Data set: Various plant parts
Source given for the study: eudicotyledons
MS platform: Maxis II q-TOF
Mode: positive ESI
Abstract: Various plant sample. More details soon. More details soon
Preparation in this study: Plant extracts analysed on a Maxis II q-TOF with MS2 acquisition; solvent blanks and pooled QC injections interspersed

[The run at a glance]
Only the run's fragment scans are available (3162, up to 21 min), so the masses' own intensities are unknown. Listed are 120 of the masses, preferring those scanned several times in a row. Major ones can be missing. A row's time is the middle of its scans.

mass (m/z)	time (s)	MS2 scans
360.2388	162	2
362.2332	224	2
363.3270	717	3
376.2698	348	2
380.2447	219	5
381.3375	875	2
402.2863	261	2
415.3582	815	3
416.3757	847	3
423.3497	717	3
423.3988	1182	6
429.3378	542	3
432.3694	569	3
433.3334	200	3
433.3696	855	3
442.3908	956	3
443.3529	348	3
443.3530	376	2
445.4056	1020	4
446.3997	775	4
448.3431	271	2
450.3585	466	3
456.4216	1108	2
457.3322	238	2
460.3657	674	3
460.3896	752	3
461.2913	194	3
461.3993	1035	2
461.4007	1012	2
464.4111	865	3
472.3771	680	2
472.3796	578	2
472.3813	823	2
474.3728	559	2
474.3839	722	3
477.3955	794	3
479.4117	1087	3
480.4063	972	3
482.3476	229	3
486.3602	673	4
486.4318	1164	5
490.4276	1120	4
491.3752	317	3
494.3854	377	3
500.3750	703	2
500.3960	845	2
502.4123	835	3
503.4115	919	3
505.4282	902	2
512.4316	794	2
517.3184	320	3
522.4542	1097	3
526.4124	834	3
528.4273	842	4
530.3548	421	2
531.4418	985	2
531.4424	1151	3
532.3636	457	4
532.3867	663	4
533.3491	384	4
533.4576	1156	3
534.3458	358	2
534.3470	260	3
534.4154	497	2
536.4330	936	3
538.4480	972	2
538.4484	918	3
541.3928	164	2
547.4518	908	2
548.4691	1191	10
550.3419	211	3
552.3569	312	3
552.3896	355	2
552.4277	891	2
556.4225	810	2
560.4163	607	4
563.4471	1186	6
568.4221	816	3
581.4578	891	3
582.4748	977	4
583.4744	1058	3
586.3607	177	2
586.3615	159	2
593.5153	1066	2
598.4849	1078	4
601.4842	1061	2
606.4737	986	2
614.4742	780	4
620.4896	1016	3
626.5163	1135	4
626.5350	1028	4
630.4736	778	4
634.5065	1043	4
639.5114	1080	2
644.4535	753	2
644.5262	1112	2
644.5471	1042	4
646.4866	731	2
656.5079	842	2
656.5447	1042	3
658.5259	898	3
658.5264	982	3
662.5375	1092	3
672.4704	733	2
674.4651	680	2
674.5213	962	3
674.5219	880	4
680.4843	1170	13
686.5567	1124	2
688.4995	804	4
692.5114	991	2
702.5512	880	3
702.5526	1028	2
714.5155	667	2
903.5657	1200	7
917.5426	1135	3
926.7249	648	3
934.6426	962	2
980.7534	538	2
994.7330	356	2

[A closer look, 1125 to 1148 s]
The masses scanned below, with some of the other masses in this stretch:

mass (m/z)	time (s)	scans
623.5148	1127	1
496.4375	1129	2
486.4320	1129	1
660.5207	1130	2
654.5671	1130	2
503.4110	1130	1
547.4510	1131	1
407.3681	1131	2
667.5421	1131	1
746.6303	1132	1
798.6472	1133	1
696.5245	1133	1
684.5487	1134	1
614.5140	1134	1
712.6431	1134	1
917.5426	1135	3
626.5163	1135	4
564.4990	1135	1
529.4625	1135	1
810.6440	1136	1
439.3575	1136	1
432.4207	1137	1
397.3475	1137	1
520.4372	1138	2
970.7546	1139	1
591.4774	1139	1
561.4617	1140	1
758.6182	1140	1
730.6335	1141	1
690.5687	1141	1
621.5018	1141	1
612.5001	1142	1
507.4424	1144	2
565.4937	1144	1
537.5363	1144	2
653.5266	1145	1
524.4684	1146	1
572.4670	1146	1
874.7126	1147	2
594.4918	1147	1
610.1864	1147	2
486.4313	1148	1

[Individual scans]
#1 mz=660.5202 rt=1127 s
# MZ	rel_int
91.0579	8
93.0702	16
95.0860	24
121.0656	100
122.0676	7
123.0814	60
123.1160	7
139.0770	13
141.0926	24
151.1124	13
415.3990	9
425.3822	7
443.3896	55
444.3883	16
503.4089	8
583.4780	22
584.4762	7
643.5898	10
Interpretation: Ion formula probably C40H70NO6+. (p = 0.79).
Peak formulas, by exact mass: 93.0702 = C7H9+; 95.0860 = C7H11+; 121.0656 = C8H9O+; 123.0814 = C8H11O+; 139.0770 = C8H11O2+; 141.0926 = C8H13O2+; 151.1124 = C10H15O+; 425.3822 = C30H49O+; 443.3896 = C30H51O2+; 444.3883 = C29H50NO2+; 503.4089 = C32H55O4+; 583.4780 = C38H63O4+ (C2H7NO2 lost)

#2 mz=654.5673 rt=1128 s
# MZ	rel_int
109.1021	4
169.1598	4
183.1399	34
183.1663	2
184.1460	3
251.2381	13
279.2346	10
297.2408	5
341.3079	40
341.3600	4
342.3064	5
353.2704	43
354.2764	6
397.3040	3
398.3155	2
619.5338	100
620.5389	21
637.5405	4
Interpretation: Ion formula probably C39H76NO6+.
Peak formulas, by exact mass: 109.1021 = C8H13+; 169.1598 = C11H21O+; 183.1399 = C11H19O2+; 251.2381 = C17H31O+; 279.2346 = C18H31O2+; 341.3079 = C21H41O3+; 353.2704 = C21H37O4+; 619.5338 = C39H71O5+ (H2O + NH3 lost)

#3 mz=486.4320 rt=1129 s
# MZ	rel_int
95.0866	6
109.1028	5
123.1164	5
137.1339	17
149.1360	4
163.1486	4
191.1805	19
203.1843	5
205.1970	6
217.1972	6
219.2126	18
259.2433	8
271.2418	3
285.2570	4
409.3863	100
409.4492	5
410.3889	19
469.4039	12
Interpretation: Ion formula C32H56NO2+; adduct and structure open. (p = 0.99). Class: Prenol lipids.
Peak formulas, by exact mass: 95.0866 = C7H11+; 137.1339 = C10H17+; 191.1805 = C14H23+; 205.1970 = C15H25+; 217.1972 = C16H25+; 219.2126 = C16H27+; 259.2433 = C19H31+; 409.3863 = C30H49+ (C2H7NO2 lost); 469.4039 = C32H53O2+ (NH3 lost)

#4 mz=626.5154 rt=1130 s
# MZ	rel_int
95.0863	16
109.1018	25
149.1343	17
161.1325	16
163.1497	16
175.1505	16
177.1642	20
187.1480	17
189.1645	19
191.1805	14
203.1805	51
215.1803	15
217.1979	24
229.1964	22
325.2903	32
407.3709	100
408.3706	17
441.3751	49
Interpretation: Likely formula C40H64O4 ([M+NH4]+, ion C40H68NO4+). (p = 0.90).
Peak formulas, by exact mass: 95.0863 = C7H11+; 109.1018 = C8H13+; 177.1642 = C13H21+; 187.1480 = C14H19+; 189.1645 = C14H21+; 191.1805 = C14H23+; 203.1805 = C15H23+; 215.1803 = C16H23+; 229.1964 = C17H25+; 325.2903 = C24H37+; 407.3709 = C30H47+; 441.3751 = C30H49O2+

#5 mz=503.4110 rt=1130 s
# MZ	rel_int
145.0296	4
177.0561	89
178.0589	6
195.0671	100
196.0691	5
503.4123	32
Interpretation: Ion formula C32H55O4+; adduct and structure open. (p = 0.96). Class: Cinnamic acids and derivatives.
Peak formulas, by exact mass: 145.0296 = C9H5O2+; 177.0561 = C10H9O3+; 195.0671 = C10H11O4+; 503.4123 = precursor

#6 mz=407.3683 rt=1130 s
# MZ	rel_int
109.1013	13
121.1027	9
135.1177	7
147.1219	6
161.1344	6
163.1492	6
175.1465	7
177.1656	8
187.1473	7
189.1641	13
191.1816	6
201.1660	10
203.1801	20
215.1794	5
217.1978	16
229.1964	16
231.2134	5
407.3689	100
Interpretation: Ion formula C30H47+; adduct and structure open. (p = 0.96).
Chance of each structure for C30H50O2 [M+H-2H2O]+: Betulin, C=C(C)C1CCC2(CO)CCC3(C)C(CCC4C5(C)CCC(O)C(C)(C)C5CCC43C)C12 13%; something else 87%
Peak formulas, by exact mass: 109.1013 = C8H13+; 177.1656 = C13H21+; 189.1641 = C14H21+; 203.1801 = C15H23+; 215.1794 = C16H23+; 229.1964 = C17H25+; 407.3689 = precursor

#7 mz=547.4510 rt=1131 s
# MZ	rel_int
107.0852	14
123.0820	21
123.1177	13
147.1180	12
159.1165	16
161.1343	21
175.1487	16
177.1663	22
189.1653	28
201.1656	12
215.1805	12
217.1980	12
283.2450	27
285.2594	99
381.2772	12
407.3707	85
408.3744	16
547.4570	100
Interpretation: Small ions: 123.0820 C8H11O+, 107.0852 C8H11+. No confident formula. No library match.

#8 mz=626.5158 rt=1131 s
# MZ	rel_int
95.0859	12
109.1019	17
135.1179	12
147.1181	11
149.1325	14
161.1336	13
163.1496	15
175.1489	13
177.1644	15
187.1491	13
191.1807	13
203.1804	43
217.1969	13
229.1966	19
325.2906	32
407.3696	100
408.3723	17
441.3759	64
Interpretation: Likely formula C40H64O4 ([M+NH4]+, ion C40H68NO4+). (p = 0.90).
Peak formulas, by exact mass: 95.0859 = C7H11+; 109.1019 = C8H13+; 177.1644 = C13H21+; 187.1491 = C14H19+; 191.1807 = C14H23+; 203.1804 = C15H23+; 217.1969 = C16H25+; 229.1966 = C17H25+; 325.2906 = C24H37+; 407.3696 = C30H47+; 441.3759 = C30H49O2+

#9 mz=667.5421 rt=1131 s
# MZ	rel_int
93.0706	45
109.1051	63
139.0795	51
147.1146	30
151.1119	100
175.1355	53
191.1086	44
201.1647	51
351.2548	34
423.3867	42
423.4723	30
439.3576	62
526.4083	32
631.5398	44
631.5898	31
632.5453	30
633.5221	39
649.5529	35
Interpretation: Ion formula probably C42H71N2O4+. Another ion of the same compound would help confirm this.

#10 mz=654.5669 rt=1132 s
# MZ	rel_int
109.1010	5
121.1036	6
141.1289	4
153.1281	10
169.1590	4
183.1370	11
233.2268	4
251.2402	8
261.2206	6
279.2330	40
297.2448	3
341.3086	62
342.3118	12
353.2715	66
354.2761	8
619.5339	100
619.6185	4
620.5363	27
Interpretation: Ion formula C39H76NO6+; adduct and structure open. (p = 1.00). Class: Glycerolipids.
Peak formulas, by exact mass: 109.1010 = C8H13+; 141.1289 = C9H17O+; 153.1281 = C10H17O+; 233.2268 = C17H29+; 261.2206 = C18H29O+; 279.2330 = C18H31O2+; 353.2715 = C21H37O4+; 619.5339 = C39H71O5+ (H2O + NH3 lost)

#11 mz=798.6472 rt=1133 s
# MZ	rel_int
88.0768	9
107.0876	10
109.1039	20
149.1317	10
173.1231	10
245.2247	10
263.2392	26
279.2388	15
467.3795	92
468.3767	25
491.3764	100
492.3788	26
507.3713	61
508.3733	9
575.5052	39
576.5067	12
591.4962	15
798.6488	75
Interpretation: Small ions: 88.0768 C4H10NO+. No confident formula. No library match.

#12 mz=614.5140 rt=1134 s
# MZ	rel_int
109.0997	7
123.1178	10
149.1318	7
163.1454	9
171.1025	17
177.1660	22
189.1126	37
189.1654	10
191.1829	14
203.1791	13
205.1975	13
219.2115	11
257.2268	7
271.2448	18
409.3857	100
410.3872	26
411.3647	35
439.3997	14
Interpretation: Likely formula C39H64O4 ([M+NH4]+, ion C39H68NO4+). (p = 0.95). Class: Prenol lipids.
Peak formulas, by exact mass: 171.1025 = C9H15O3+; 189.1126 = C9H17O4+; 189.1654 = C14H21+; 203.1791 = C15H23+; 219.2115 = C16H27+; 257.2268 = C19H29+; 271.2448 = C20H31+; 409.3857 = C30H49+; 411.3647 = C29H47O+

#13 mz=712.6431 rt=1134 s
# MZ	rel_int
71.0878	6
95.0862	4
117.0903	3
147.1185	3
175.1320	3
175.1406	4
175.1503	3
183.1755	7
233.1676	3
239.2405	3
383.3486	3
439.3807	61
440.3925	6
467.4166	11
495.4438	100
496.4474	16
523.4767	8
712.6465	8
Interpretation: Level 3: TG 40:0 | C43H82O6 | [M+NH4]+.
Peak formulas, by exact mass: 183.1755 = C12H23O+; 439.3807 = C27H51O4+; 495.4438 = C31H59O4+; 523.4767 = C33H63O4+; 712.6465 = precursor

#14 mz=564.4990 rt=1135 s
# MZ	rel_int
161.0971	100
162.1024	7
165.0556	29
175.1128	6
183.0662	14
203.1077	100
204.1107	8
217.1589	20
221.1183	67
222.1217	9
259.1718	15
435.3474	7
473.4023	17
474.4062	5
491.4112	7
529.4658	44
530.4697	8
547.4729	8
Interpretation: Likely formula C35H62O4 ([M+NH4]+, ion C35H66NO4+). (p = 0.96). Class: Fatty Acyls.
Chance of each structure for C35H62O4 [M+NH4]+: CCCCCCCCCCCCCCCCCCOC(=O)CC(O)c1cc(C(C)(C)C)c(O)c(C(C)(C)C)c1 32%; CCCCCCCCCCCCCCCCCCOC(=O)C(CO)c1cc(C(C)(C)C)c(O)c(C(C)(C)C)c1 4%; CCCCCCCCCCCCCCCCCCOC(=O)C(O)Cc1cc(C(C)(C)C)c(O)c(C(C)(C)C)c1 4%; CCCCCCCCCCCCCCCCCCOC(=O)CCc1cc(C(C)(C)C)c(OO)c(C(C)(C)C)c1 4%; something else 56%
Peak formulas, by exact mass: 161.0971 = C11H13O+; 165.0556 = C9H9O3+; 175.1128 = C12H15O+; 183.0662 = C9H11O4+; 203.1077 = C13H15O2+; 217.1589 = C15H21O+; 221.1183 = C13H17O3+; 259.1718 = C17H23O2+; 435.3474 = C27H47O4+; 491.4112 = C31H55O4+ (C4H11N lost); 529.4658 = C35H61O3+ (H2O + NH3 lost); 547.4729 = C35H63O4+ (NH3 lost)

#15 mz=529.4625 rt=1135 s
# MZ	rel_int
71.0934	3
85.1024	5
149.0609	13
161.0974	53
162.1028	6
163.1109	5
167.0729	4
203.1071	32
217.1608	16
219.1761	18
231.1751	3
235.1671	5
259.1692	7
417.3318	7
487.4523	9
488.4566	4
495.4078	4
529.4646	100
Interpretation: Comes out with scan 14, and the two masses fit one molecule, C35H62O4, as [M+NH4]+ there and [M+H-H2O]+ here. So this ion is probably C35H61O3+.
Peak formulas, by exact mass: 85.1024 = C6H13+; 149.0609 = C9H9O2+; 161.0974 = C11H13O+; 203.1071 = C13H15O2+; 217.1608 = C15H21O+; 219.1761 = C15H23O+; 231.1751 = C16H23O+; 259.1692 = C17H23O2+; 487.4523 = C33H59O2+ (C2H2O lost); 529.4646 = precursor

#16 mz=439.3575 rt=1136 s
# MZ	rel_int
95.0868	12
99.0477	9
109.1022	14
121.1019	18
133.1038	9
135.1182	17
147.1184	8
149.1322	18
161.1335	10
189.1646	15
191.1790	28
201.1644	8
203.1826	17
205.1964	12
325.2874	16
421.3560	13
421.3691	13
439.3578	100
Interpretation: Ion formula C30H47O2+; adduct and structure open. (p = 1.00). Class: Prenol lipids.
Peak formulas, by exact mass: 95.0868 = C7H11+; 109.1022 = C8H13+; 189.1646 = C14H21+; 191.1790 = C14H23+; 201.1644 = C15H21+; 205.1964 = C15H25+; 439.3578 = precursor

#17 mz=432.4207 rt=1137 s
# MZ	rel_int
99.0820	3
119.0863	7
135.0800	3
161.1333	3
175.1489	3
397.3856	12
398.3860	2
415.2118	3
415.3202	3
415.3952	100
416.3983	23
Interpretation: Ion formula probably C29H54NO+. (p = 0.83).
Peak formulas, by exact mass: 119.0863 = C9H11+; 397.3856 = C29H49+ (H2O + NH3 lost); 415.3952 = C29H51O+ (NH3 lost)

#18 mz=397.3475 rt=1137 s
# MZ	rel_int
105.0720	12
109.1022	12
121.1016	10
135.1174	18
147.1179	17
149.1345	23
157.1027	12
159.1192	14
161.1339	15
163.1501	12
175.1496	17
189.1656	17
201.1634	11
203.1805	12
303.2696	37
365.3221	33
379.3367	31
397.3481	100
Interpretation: Ion formula C28H45O+; adduct and structure open. (p = 1.00).
Chance of each structure: Vitamin D2, C=C1CCC(O)CC1=CC=C1CCCC2(C)C1CCC2C(C)C=CC(C)C(C)C as [M+H]+ 14%; ergosta-7-ene-3beta,5alpha,6beta-triol, CC(C)C(C)CCC(C)C1CCC2C3=CC(O)C4(O)CC(O)CCC4(C)C3CCC21C as [M+H-2H2O]+ 5%; CC(C)C(C)CCC(C)C1CCC2C3CC=C4CC(O)CC(O)C4(C)C3C(O)CC12C as [M+H-2H2O]+ 4%; something else 77%
Peak formulas, by exact mass: 109.1022 = C8H13+; 157.1027 = C12H13+; 189.1656 = C14H21+; 201.1634 = C15H21+; 203.1805 = C15H23+; 303.2696 = C21H35O+ (C7H10 lost); 365.3221 = C27H41+ (CH4O lost); 379.3367 = C28H43+ (H2O lost); 397.3481 = precursor

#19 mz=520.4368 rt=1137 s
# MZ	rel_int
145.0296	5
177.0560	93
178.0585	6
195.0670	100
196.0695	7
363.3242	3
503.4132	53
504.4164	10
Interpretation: [M+NH4]+ of C32H54O4; a weak lead is Docosyl trans-ferulate, CCCCCCCCCCCCCCCCCCCCCCOC(=O)C=Cc1ccc(O)c(OC)c1 or something close to it. (p = 0.65). Class: Cinnamic acids and derivatives.
Peak formulas, by exact mass: 145.0296 = C9H5O2+; 177.0560 = C10H9O3+; 195.0670 = C10H11O4+; 503.4132 = C32H55O4+ (NH3 lost)

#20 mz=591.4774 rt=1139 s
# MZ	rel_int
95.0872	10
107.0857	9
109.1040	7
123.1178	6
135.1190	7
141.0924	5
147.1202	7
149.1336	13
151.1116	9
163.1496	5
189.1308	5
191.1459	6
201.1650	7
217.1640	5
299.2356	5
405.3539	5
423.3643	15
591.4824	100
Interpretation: Small ions: 141.0924 C8H13O2+, 107.0857 C8H11+. No confident formula. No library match.

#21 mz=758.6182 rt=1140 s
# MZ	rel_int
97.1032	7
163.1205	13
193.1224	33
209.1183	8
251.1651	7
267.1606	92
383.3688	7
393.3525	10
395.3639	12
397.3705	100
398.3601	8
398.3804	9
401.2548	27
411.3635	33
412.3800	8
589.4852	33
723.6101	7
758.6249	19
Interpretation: No confident formula. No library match.

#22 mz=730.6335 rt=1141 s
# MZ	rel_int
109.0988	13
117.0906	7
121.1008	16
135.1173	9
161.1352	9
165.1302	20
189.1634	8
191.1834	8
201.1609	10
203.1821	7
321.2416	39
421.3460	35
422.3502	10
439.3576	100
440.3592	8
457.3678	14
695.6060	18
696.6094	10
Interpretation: Ion formula C46H84NO5+; adduct and structure open. A better scan would help confirm this. Some main peaks are unassigned, so the spectrum may be mixed.

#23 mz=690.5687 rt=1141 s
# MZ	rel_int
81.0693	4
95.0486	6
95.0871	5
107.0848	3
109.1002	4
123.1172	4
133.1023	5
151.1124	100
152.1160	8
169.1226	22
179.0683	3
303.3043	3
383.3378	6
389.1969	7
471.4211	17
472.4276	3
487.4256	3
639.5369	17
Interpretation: Ion formula probably C42H76NO6+. (p = 0.88).
Peak formulas, by exact mass: 81.0693 = C6H9+; 95.0486 = C6H7O+; 151.1124 = C10H15O+; 169.1226 = C10H17O2+; 471.4211 = C32H55O2+

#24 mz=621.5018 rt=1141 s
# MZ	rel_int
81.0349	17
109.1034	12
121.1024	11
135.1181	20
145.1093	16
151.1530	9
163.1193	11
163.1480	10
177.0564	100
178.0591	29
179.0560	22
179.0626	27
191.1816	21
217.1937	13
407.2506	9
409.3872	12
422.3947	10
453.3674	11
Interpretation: Small ions: 81.0349 C5H5O+. No confident formula. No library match.

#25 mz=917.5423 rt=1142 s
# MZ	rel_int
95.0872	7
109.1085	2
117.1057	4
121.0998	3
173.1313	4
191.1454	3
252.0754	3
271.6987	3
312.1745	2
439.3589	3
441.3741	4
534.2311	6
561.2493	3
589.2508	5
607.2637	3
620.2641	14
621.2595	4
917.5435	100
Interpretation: No confident formula. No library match.

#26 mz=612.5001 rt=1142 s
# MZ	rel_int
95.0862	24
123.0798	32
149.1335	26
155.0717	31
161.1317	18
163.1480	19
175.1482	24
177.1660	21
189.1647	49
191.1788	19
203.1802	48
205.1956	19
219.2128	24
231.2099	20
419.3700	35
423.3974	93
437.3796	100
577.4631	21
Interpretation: Ion formula probably C39H66NO4+. (p = 0.59).
Peak formulas, by exact mass: 95.0862 = C7H11+; 155.0717 = C8H11O3+; 189.1647 = C14H21+; 203.1802 = C15H23+; 205.1956 = C15H25+; 219.2128 = C16H27+; 419.3700 = C31H47+; 423.3974 = C31H51+; 437.3796 = C31H49O+; 577.4631 = C39H61O3+ (H2O + NH3 lost)

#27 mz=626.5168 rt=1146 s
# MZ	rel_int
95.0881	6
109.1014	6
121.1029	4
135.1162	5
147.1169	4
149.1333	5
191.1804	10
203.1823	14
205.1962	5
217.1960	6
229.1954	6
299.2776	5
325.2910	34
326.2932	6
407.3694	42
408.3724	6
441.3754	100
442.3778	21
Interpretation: Likely formula C40H64O4 ([M+NH4]+, ion C40H68NO4+). (p = 0.89).
Peak formulas, by exact mass: 109.1014 = C8H13+; 191.1804 = C14H23+; 205.1962 = C15H25+; 217.1960 = C16H25+; 229.1954 = C17H25+; 325.2910 = C24H37+; 407.3694 = C30H47+; 441.3754 = C30H49O2+

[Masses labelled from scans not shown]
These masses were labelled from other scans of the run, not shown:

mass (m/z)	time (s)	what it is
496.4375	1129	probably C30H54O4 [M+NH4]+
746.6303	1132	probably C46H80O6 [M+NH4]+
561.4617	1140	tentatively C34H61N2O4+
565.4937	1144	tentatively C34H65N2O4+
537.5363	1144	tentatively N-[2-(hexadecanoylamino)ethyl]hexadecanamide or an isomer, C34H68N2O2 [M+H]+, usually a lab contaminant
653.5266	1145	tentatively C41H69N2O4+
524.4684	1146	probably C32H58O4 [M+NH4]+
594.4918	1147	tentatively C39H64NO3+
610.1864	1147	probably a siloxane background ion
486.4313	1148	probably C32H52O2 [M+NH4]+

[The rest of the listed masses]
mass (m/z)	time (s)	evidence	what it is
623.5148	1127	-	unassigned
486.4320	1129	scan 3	C32H56NO2+
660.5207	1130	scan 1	tentatively C40H70NO6+
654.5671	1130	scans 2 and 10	tentatively C39H76NO6+
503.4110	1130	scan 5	C32H55O4+
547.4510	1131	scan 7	unassigned
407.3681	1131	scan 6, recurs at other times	C30H47+ (perhaps background, or a peak's tail)
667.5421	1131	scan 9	tentatively C42H71N2O4+
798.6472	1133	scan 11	unassigned
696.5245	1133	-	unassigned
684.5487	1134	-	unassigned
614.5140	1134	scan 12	probably C39H64O4 [M+NH4]+
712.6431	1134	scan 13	TG 40:0, C43H82O6 [M+NH4]+
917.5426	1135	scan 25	unassigned
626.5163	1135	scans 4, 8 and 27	probably C40H64O4 [M+NH4]+
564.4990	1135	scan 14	probably C35H62O4 [M+NH4]+
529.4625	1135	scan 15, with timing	probably [M+H-H2O]+ of the molecule that gives 564.4990 (C35H62O4)
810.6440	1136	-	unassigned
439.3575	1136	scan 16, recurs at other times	C30H47O2+ (perhaps background, or a peak's tail)
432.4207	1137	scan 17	tentatively C29H54NO+
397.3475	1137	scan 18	C28H45O+
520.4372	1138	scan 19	tentatively Docosyl trans-ferulate or an isomer, C32H54O4 [M+NH4]+
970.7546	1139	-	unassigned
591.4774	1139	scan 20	unassigned
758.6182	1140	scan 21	unassigned
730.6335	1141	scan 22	probably C46H84NO5+ (the spectrum may be mixed)
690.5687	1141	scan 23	tentatively C42H76NO6+
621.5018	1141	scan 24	unassigned
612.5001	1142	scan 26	tentatively C39H66NO4+
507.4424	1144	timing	probably [M+H]+ of the molecule that gives 524.4684 (C32H58O4)
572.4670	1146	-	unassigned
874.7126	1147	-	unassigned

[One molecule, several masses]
- At 1135 s, 2 masses probably come from one molecule, C35H62O4: 564.4990 [M+NH4]+ and 529.4625 [M+H-H2O]+.
- At 1146 s, 2 masses probably come from one molecule, C32H58O4: 524.4684 [M+NH4]+ and 507.4424 [M+H]+.